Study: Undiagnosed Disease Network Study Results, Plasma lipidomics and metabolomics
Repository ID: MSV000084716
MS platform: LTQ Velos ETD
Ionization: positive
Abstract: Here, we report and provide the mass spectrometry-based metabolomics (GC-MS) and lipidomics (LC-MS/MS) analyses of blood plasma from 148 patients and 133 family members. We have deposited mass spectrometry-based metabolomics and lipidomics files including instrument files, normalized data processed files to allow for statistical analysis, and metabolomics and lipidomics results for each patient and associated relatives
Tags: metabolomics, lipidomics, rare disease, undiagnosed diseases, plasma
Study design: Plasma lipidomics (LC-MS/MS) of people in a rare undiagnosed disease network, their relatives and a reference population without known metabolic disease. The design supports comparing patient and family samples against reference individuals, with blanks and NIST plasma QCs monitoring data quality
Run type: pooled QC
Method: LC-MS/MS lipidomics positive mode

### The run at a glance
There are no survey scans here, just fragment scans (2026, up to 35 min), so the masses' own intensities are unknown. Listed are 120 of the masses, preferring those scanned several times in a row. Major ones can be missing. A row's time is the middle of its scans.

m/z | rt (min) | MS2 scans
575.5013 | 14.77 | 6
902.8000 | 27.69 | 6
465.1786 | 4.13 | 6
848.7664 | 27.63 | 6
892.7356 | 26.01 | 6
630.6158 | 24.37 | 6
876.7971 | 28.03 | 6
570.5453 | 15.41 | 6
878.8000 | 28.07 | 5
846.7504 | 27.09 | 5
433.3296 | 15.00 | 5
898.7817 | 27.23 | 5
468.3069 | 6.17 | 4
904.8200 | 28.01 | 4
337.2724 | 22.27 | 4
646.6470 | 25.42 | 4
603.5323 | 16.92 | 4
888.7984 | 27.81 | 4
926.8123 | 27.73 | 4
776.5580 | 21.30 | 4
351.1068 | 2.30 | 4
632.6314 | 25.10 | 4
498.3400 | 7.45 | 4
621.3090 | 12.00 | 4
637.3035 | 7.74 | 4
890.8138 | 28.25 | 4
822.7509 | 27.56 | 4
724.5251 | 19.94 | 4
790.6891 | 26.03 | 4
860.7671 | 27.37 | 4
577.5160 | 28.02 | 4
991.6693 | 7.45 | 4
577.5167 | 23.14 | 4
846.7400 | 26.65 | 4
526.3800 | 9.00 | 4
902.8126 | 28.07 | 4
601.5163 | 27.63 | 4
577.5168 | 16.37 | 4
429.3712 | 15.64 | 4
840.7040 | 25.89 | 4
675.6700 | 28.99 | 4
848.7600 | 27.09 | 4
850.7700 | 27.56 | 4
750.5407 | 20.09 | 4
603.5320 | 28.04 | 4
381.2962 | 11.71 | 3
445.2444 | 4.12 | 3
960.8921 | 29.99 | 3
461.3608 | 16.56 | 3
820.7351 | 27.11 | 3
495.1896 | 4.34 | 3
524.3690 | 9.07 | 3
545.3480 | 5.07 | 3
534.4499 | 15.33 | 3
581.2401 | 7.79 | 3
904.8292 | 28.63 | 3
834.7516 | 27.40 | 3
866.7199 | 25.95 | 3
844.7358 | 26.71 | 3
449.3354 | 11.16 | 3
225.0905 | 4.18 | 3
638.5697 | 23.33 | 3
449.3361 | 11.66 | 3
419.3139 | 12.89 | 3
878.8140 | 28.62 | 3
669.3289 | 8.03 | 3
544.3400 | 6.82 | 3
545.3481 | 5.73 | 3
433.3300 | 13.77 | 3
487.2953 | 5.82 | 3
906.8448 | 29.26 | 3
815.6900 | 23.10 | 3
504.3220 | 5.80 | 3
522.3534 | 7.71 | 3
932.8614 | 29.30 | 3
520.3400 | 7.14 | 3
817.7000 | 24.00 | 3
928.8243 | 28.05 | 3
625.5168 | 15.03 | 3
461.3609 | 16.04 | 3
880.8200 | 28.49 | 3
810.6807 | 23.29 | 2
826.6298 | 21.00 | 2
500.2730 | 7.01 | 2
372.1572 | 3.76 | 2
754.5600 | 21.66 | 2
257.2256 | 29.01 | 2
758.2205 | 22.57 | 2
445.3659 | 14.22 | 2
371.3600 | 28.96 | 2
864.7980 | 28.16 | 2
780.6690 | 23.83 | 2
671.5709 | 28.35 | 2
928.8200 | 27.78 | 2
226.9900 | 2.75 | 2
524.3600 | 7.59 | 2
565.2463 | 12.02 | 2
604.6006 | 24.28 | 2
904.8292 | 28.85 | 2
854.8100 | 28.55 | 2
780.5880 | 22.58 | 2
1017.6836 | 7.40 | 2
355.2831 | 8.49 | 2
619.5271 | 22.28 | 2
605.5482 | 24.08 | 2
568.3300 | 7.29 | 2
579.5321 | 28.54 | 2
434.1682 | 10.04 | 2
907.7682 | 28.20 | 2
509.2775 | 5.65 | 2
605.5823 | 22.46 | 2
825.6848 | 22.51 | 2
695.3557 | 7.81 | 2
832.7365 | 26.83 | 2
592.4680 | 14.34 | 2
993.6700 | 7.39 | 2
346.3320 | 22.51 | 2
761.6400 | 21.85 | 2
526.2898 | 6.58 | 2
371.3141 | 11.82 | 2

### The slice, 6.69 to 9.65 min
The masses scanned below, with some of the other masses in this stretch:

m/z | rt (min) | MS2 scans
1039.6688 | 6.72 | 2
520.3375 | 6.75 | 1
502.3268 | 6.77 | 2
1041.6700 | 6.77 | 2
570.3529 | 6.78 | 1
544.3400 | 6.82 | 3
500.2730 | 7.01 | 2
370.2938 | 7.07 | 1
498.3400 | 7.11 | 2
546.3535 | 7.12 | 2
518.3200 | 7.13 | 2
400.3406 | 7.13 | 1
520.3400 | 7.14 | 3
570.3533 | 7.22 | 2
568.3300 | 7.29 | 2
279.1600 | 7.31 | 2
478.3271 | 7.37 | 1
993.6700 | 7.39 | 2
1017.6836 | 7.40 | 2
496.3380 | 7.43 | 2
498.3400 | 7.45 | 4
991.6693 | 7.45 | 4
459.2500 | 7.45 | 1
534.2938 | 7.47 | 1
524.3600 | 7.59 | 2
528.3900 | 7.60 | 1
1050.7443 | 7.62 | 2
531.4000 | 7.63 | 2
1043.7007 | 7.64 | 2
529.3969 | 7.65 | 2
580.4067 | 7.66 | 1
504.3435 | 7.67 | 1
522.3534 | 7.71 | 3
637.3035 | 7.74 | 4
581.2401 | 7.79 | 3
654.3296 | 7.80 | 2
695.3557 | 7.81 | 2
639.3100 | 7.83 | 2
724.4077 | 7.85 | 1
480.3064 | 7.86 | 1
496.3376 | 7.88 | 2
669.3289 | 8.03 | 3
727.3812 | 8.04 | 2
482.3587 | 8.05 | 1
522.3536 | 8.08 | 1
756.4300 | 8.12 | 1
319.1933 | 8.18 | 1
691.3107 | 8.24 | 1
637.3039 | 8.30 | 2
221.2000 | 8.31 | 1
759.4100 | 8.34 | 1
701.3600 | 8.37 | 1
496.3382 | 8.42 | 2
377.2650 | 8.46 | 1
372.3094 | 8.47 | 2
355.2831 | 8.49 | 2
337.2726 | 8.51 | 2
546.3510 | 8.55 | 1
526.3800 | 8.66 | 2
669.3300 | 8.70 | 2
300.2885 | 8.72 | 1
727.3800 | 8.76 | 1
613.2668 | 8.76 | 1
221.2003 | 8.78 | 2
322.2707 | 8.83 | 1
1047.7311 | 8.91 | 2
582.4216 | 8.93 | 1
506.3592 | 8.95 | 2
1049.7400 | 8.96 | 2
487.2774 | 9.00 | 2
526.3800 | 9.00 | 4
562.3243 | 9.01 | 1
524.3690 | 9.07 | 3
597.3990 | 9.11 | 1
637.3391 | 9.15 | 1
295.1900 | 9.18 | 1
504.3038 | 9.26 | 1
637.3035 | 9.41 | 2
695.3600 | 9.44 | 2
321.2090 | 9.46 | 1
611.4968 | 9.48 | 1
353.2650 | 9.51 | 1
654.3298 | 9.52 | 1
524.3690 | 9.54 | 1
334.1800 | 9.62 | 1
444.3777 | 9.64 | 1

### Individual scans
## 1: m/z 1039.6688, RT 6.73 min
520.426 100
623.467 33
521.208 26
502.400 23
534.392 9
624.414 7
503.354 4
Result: Tentative composition C52H101N2O14P2+. A better scan would help confirm this. Some main peaks are unassigned, so the spectrum may be mixed.

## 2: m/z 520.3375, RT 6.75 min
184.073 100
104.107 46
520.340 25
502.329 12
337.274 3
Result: lysophosphatidylcholine; LPC 18:2; C26H50NO7P; [M+H]+.
Fragment ions:
  520.340 C26H51NO7P+ (precursor)
  502.329 C26H49NO6P+ (H2O lost)
  184.073 C5H15NO4P+
  104.107 C5H14NO+

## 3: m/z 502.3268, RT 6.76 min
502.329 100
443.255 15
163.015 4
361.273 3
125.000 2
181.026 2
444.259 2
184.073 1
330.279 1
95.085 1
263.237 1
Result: Tentative composition C26H49NO6P+.
Fragment ions:
  502.329 C26H49NO6P+ (precursor)
  443.255 C23H40O6P+ (C3H9N lost)
  361.273 C23H37O3+
  330.279 C22H36NO+
  184.073 C5H15NO4P+
  181.026 C5H10O5P+
  163.015 C5H8O4P+
  125.000 C2H6O4P+

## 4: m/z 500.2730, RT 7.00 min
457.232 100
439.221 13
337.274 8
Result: Tentatively the lipid LPE 18:2 (C23H44NO7P, [M+Na]+).
Fragment ions:
  457.232 C21H39NaO7P+ (C2H5N lost)
  439.221 C21H37NaO6P+ (C2H7NO lost)
  337.274 C21H37O3+ (C2H7NNaO4P lost)

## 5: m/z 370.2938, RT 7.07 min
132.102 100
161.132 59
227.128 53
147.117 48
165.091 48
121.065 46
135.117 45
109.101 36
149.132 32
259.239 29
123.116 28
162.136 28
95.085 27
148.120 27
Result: Tentative composition C21H40NO4+.
Fragment ions:
  227.128 C12H19O4+ (C9H21N lost)
  165.091 C10H13O2+
  161.132 C12H17+
  149.132 C11H17+
  147.117 C11H15+
  135.117 C10H15+
  132.102 C6H14NO2+
  123.116 C9H15+
  121.065 C8H9O+
  109.101 C8H13+
  95.085 C7H11+

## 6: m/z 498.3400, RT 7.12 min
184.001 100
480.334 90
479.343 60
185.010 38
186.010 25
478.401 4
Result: Tentative composition C27H48NO7+. A better scan would help confirm this.

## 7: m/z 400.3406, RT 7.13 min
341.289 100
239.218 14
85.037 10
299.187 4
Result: The ion is C23H46NO4+. A better scan would help confirm this.

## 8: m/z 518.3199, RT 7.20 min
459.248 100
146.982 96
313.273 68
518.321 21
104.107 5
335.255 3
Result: Tentatively the lipid LPC 16:0 (C24H50NO7P, [M+Na]+).
Fragment ions:
  518.321 C24H50NNaO7P+ (precursor)
  459.248 C21H41NaO7P+ (C3H9N lost)
  313.273 C19H37O3+
  146.982 C2H5NaO4P+
  104.107 C5H14NO+

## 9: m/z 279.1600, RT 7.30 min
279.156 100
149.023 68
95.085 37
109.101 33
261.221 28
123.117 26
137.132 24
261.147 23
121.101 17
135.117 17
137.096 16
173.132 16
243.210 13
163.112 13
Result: Fragments with one fitting formula: 173.132 C13H17+, 163.112 C11H15O+, 137.132 C10H17+, 137.096 C9H13O+, 135.117 C10H15+, 123.117 C9H15+, 121.101 C9H13+, 109.101 C8H13+, 95.085 C7H11+.

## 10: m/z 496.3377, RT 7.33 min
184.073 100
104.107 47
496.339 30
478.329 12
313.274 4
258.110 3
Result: lysophosphatidylcholine; LPC 16:0; C24H50NO7P; [M+H]+.
Fragment ions:
  496.339 C24H51NO7P+ (precursor)
  478.329 C24H49NO6P+ (H2O lost)
  313.274 C19H37O3+ (C5H14NO4P lost)
  184.073 C5H15NO4P+
  104.107 C5H14NO+

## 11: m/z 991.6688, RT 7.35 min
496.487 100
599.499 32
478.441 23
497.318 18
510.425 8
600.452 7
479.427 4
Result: Comes out with scan 10, and the two masses fit one molecule, C24H50NO7P, as [M+H]+ there and [2M+H]+ here. The ion is then C48H101N2O14P2+.
Fragment ions:
  600.452 C30H68NO6P2+
  599.499 C34H67N2O6+
  496.487 C35H62N+
  478.441 C34H56N+

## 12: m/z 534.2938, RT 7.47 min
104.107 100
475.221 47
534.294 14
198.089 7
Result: Elutes with scan 10, and the two masses fit one molecule, C24H50NO7P, as [M+H]+ there and [M+K]+ here. Tentatively the lipid LPC 16:0 (C24H50NO7P, [M+K]+).
Fragment ions:
  534.294 C24H50KNO7P+ (precursor)
  475.221 C21H41KO7P+ (C3H9N lost)
  104.107 C5H14NO+

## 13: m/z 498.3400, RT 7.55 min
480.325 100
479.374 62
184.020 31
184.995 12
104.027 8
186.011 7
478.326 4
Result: Tentative composition C27H48NO7+. A better scan would help confirm this.

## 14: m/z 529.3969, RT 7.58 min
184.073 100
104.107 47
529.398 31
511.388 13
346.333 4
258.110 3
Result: Ranked ion formulas (unconfirmed): C32H53N2O4+ 0.69. The first would be C32H52N2O4 as [M+H]+. If C32H53N2O4+: peaks explained: 511.388 C32H51N2O3+, 104.107 C5H14NO+. Precursor loses H2O to 511.388.

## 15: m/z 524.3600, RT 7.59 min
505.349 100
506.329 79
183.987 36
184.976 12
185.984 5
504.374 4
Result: The ion is C26H53NO7P+. The selected precursor is its M+2 isotope peak.

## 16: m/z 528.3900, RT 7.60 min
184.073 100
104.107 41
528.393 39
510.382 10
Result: Ranked ion formulas (unconfirmed): C28H55N3O4P+ 0.10. Precursor loses H2O to 510.382. Fragments with one fitting formula: 104.107 C5H14NO+. Commonly read as 104.107 (choline), though other structures fit.

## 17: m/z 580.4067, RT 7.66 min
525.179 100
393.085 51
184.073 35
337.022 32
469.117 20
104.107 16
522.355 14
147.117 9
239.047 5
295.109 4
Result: Tentative composition C28H59N3O7P+. A better scan would help confirm this. Some main peaks are unassigned, so the spectrum may be mixed.

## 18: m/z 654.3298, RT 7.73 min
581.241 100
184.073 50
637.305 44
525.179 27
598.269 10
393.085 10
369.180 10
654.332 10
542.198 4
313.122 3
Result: Tentative composition C33H54NO8P2+.
Fragment ions:
  654.332 C33H54NO8P2+ (precursor)
  637.305 C33H51O8P2+ (NH3 lost)
  598.269 C29H46NO8P2+ (C4H8 lost)
  581.241 C29H43O8P2+ (C4H11N lost)
  525.179 C25H35O8P2+ (C8H19N lost)
  393.085 C15H23O8P2+
  184.073 C5H15NO4P+

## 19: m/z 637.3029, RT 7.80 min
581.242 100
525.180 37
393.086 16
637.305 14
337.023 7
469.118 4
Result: Tentative composition C33H51O8P2+. This ion alone may not settle the call.
Fragment ions:
  637.305 C33H51O8P2+ (precursor)
  581.242 C29H43O8P2+ (C4H8 lost)
  525.180 C25H35O8P2+ (C8H16 lost)
  469.118 C21H27O8P2+ (C12H24 lost)
  393.086 C15H23O8P2+
  337.023 C11H15O8P2+

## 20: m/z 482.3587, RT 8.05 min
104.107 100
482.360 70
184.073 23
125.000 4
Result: Probably LPC O-16:0, C24H52NO6P, as [M+H]+.
Fragment ions:
  482.360 C24H53NO6P+ (precursor)
  184.073 C5H15NO4P+
  125.000 C2H6O4P+
  104.107 C5H14NO+

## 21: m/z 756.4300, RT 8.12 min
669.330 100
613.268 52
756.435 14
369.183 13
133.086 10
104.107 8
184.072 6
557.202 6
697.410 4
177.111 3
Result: Fragments with one fitting formula: 133.086 C6H13O3+, 104.107 C5H14NO+.

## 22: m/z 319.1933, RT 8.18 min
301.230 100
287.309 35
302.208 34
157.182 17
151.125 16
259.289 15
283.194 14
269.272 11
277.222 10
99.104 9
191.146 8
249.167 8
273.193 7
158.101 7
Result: Tentative composition C15H28NO6+. The selected precursor is its M+1 isotope peak.

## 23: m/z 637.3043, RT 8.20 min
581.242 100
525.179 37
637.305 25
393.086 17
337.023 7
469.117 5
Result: Tentative composition C33H51O8P2+. This ion alone may not settle the call.
Fragment ions:
  637.305 C33H51O8P2+ (precursor)
  581.242 C29H43O8P2+ (C4H8 lost)
  525.179 C25H35O8P2+ (C8H16 lost)
  469.117 C21H27O8P2+ (C12H24 lost)
  393.086 C15H23O8P2+
  337.023 C11H15O8P2+

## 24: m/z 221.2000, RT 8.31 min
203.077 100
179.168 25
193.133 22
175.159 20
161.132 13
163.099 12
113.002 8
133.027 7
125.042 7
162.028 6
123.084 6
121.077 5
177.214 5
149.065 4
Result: Precursor loses C2H6O to 175.159. Fragments with one fitting formula: 161.132 C12H17+.

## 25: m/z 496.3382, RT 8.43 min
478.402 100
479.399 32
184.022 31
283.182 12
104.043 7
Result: The ion is C24H51NO7P+. A better scan would help confirm this. Some main peaks are unassigned, so the spectrum may be mixed.

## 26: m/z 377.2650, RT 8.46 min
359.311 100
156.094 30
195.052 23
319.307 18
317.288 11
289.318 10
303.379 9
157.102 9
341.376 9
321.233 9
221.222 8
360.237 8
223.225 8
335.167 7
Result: Tentative composition C21H38NaO4+. This ion alone may not settle the call.

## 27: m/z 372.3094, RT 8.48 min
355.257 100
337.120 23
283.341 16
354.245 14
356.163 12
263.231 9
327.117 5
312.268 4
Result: Tentative composition C21H42NO4+. Some main peaks are unassigned, so the spectrum may be mixed.

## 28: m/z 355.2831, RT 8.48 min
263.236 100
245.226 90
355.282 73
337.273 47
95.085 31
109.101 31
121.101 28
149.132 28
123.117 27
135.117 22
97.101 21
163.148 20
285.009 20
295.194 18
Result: Level 3: C21H38O4 | [M+H]+ | MG 18:2 or isomer.
Fragment ions:
  355.282 C21H39O4+ (precursor)
  337.273 C21H37O3+ (H2O lost)
  263.236 C18H31O+ (C3H8O3 lost)
  245.226 C18H29+
  163.148 C12H19+ (C9H20O4 lost)
  149.132 C11H17+
  135.117 C10H15+
  123.117 C9H15+
  121.101 C9H13+
  109.101 C8H13+
  97.101 C7H13+
  95.085 C7H11+

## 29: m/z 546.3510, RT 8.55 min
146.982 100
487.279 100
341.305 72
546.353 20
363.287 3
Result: Probably LPC 18:0, C26H54NO7P, as [M+Na]+.
Fragment ions:
  546.353 C26H54NNaO7P+ (precursor)
  487.279 C23H45NaO7P+ (C3H9N lost)
  341.305 C21H41O3+
  146.982 C2H5NaO4P+

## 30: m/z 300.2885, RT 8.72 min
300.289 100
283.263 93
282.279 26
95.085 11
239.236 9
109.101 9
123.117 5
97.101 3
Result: [M+H]+ of C18H37NO2; probably Palmitoylethanolamide, CCCCCCCCCCCCCCCC(=O)NCCO or a near isomer. Likely class: Organonitrogen compounds.
Fragment ions:
  300.289 C18H38NO2+ (precursor)
  283.263 C18H35O2+ (NH3 lost)
  282.279 C18H36NO+ (H2O lost)
  239.236 C16H31O+ (C2H7NO lost)
  123.117 C9H15+
  109.101 C8H13+
  95.085 C7H11+

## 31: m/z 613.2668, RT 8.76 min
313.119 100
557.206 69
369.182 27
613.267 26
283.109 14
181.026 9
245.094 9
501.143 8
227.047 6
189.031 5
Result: Ranked ion formulas (unconfirmed): C30H47O9P2+ 0.41. Precursor loses C4H8 to 557.206.

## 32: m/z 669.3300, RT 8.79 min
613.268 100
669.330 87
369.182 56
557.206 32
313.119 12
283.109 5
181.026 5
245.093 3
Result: Ranked ion formulas (unconfirmed): C34H55O9P2+ 0.13. Precursor loses C4H8 to 613.268.

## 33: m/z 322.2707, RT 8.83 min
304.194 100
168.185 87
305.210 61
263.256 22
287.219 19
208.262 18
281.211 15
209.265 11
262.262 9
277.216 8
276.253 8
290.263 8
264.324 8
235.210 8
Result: Tentative composition C18H37NNaO2+. This ion alone may not settle the call. Some main peaks are unassigned, so the spectrum may be mixed.

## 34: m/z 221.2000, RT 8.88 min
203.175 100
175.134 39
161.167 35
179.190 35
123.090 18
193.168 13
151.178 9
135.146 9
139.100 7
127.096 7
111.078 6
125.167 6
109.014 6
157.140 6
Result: Precursor loses C2H4 to 193.168, C2H2O to 179.190.

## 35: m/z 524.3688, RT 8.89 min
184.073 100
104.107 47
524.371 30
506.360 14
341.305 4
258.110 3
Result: Lipid: LPC 18:0 (C26H54NO7P, [M+H]+). The spectrum gives chain length, not branching or attachment site.
Fragment ions:
  524.371 C26H55NO7P+ (precursor)
  506.360 C26H53NO6P+ (H2O lost)
  341.305 C21H41O3+ (C5H14NO4P lost)
  184.073 C5H15NO4P+
  104.107 C5H14NO+

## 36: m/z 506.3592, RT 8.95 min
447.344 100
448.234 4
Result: The ion is C26H53NO6P+. A better scan would help confirm this.

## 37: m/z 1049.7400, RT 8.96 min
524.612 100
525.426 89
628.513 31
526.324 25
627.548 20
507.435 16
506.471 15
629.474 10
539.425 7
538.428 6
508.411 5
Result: Tentative composition C52H109N2O14P2+. The selected precursor is its M+2 isotope peak.

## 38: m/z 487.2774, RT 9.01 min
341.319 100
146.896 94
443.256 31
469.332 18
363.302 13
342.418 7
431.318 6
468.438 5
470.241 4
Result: Tentative composition C23H45NaO7P+. A better scan would help confirm this.

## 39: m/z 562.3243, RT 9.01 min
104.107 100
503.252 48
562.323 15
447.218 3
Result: Appears at about the same time as scan 35, and together they fit one molecule, C26H54NO7P, as [M+H]+ there and [M+K]+ here. Tentatively the lipid LPC 18:0 (C26H54NO7P, [M+K]+).
Fragment ions:
  562.323 C26H54KNO7P+ (precursor)
  503.252 C23H45KO7P+ (C3H9N lost)
  104.107 C5H14NO+

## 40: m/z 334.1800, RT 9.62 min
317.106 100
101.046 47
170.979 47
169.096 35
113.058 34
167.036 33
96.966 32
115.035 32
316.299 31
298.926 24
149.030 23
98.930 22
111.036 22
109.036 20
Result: Unassigned.

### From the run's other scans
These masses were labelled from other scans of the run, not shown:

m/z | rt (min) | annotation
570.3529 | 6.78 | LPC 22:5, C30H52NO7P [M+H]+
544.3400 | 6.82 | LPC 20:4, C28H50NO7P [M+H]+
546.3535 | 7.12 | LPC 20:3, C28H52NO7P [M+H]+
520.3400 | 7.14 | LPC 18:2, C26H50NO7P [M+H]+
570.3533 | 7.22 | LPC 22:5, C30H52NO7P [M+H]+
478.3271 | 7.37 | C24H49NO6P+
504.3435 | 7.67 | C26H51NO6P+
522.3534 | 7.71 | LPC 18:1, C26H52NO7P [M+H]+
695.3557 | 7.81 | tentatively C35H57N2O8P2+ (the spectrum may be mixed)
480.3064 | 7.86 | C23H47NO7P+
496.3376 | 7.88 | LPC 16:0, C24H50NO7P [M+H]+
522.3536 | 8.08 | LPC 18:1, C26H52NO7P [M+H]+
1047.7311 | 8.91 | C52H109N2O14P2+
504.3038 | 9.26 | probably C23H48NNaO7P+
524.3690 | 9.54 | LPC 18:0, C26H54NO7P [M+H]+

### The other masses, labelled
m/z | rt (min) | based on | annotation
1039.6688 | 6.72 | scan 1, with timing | probably [2M+H]+ of the molecule that gives 520.3375 (LPC 18:2)
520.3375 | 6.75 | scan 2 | LPC 18:2, C26H50NO7P [M+H]+
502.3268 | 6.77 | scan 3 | tentatively C26H49NO6P+
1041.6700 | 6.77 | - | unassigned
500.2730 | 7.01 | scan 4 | tentatively LPE 18:2, C23H44NO7P [M+Na]+
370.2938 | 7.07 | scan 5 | tentatively C21H40NO4+
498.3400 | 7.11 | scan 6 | tentatively C27H48NO7+
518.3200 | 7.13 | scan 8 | tentatively LPC 16:0, C24H50NO7P [M+Na]+
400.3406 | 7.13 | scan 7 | probably C23H46NO4+
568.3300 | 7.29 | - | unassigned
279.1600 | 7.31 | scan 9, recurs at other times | unassigned (perhaps background, or a peak's tail)
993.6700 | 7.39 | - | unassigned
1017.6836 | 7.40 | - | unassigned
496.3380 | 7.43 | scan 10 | LPC 16:0, C24H50NO7P [M+H]+
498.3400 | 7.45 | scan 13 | tentatively C27H48NO7+
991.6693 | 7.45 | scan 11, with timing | probably [2M+H]+ of the molecule that gives 496.3380 (LPC 16:0)
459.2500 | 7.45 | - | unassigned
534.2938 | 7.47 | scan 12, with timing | probably [M+K]+ of the molecule that gives 496.3380 (LPC 16:0)
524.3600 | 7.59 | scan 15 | perhaps an isotope peak of C26H53NO7P+
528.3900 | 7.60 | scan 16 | unassigned
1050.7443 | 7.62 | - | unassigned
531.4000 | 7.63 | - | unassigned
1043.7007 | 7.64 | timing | probably [2M+H]+ of the molecule that gives 522.3534 (LPC 18:1)
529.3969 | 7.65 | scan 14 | unassigned
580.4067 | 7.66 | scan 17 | tentatively C28H59N3O7P+ (the spectrum may be mixed)
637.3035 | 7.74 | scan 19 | tentatively C33H51O8P2+
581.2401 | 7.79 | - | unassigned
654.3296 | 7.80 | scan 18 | tentatively C33H54NO8P2+
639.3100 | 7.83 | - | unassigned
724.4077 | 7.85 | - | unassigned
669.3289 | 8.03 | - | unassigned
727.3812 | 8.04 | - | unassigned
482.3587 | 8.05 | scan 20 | likely LPC O-16:0, C24H52NO6P [M+H]+
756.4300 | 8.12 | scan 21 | unassigned
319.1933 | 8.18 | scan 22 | perhaps an isotope peak of C15H28NO6+
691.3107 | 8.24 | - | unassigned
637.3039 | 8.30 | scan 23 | tentatively C33H51O8P2+
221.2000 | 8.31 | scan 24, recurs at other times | unassigned (perhaps background, or a peak's tail)
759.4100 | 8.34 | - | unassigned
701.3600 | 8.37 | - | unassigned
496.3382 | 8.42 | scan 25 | probably C24H51NO7P+ (the spectrum may be mixed)
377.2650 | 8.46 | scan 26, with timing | probably [M+Na]+ of the molecule that gives 355.2831 (tentatively MG 18:2 or an isomer)
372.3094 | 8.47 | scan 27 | tentatively C21H42NO4+ (the spectrum may be mixed)
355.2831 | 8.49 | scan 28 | tentatively MG 18:2 or an isomer, C21H38O4 [M+H]+
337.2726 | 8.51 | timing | probably [M+H-H2O]+ of the molecule that gives 355.2831 (tentatively MG 18:2 or an isomer)
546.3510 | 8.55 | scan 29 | likely LPC 18:0, C26H54NO7P [M+Na]+
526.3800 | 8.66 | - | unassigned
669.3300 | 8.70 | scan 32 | unassigned
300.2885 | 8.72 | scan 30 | likely Palmitoylethanolamide or an isomer, C18H37NO2 [M+H]+
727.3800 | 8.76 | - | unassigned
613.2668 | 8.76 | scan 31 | unassigned
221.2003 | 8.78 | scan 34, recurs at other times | unassigned (perhaps background, or a peak's tail)
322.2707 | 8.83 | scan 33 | tentatively C18H37NNaO2+ (the spectrum may be mixed)
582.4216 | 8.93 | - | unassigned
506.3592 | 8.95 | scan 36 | probably C26H53NO6P+
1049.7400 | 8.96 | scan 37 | perhaps an isotope peak of C52H109N2O14P2+
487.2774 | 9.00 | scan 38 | tentatively C23H45NaO7P+
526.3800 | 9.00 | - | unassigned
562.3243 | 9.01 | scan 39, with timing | probably [M+K]+ of the molecule that gives 524.3690 (LPC 18:0)
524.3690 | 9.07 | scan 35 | LPC 18:0, C26H54NO7P [M+H]+
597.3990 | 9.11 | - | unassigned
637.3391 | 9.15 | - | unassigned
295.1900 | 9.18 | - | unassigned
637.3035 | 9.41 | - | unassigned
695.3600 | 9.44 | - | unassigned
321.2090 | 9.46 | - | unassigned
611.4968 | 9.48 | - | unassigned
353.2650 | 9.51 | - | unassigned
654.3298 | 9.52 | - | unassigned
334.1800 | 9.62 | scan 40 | unassigned
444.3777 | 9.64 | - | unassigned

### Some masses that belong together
- At 6.75 min, 2 masses probably come from one molecule, LPC 18:2 (C26H50NO7P): 520.3375 [M+H]+ and 1039.6688 [2M+H]+.
- At 7.43 min, 3 masses probably come from one molecule, LPC 16:0 (C24H50NO7P): 496.3380 [M+H]+, 534.2938 [M+K]+ and 991.6693 [2M+H]+.
- At 7.71 min, 2 masses probably come from one molecule, LPC 18:1 (C26H52NO7P): 522.3534 [M+H]+ and 1043.7007 [2M+H]+.
- At 8.49 min, 3 masses probably come from one molecule, tentatively MG 18:2 or an isomer (C21H38O4): 355.2831 [M+H]+, 377.2650 [M+Na]+ and 337.2726 [M+H-H2O]+.
- At 9.07 min, 2 masses probably come from one molecule, LPC 18:0 (C26H54NO7P): 524.3690 [M+H]+ and 562.3243 [M+K]+.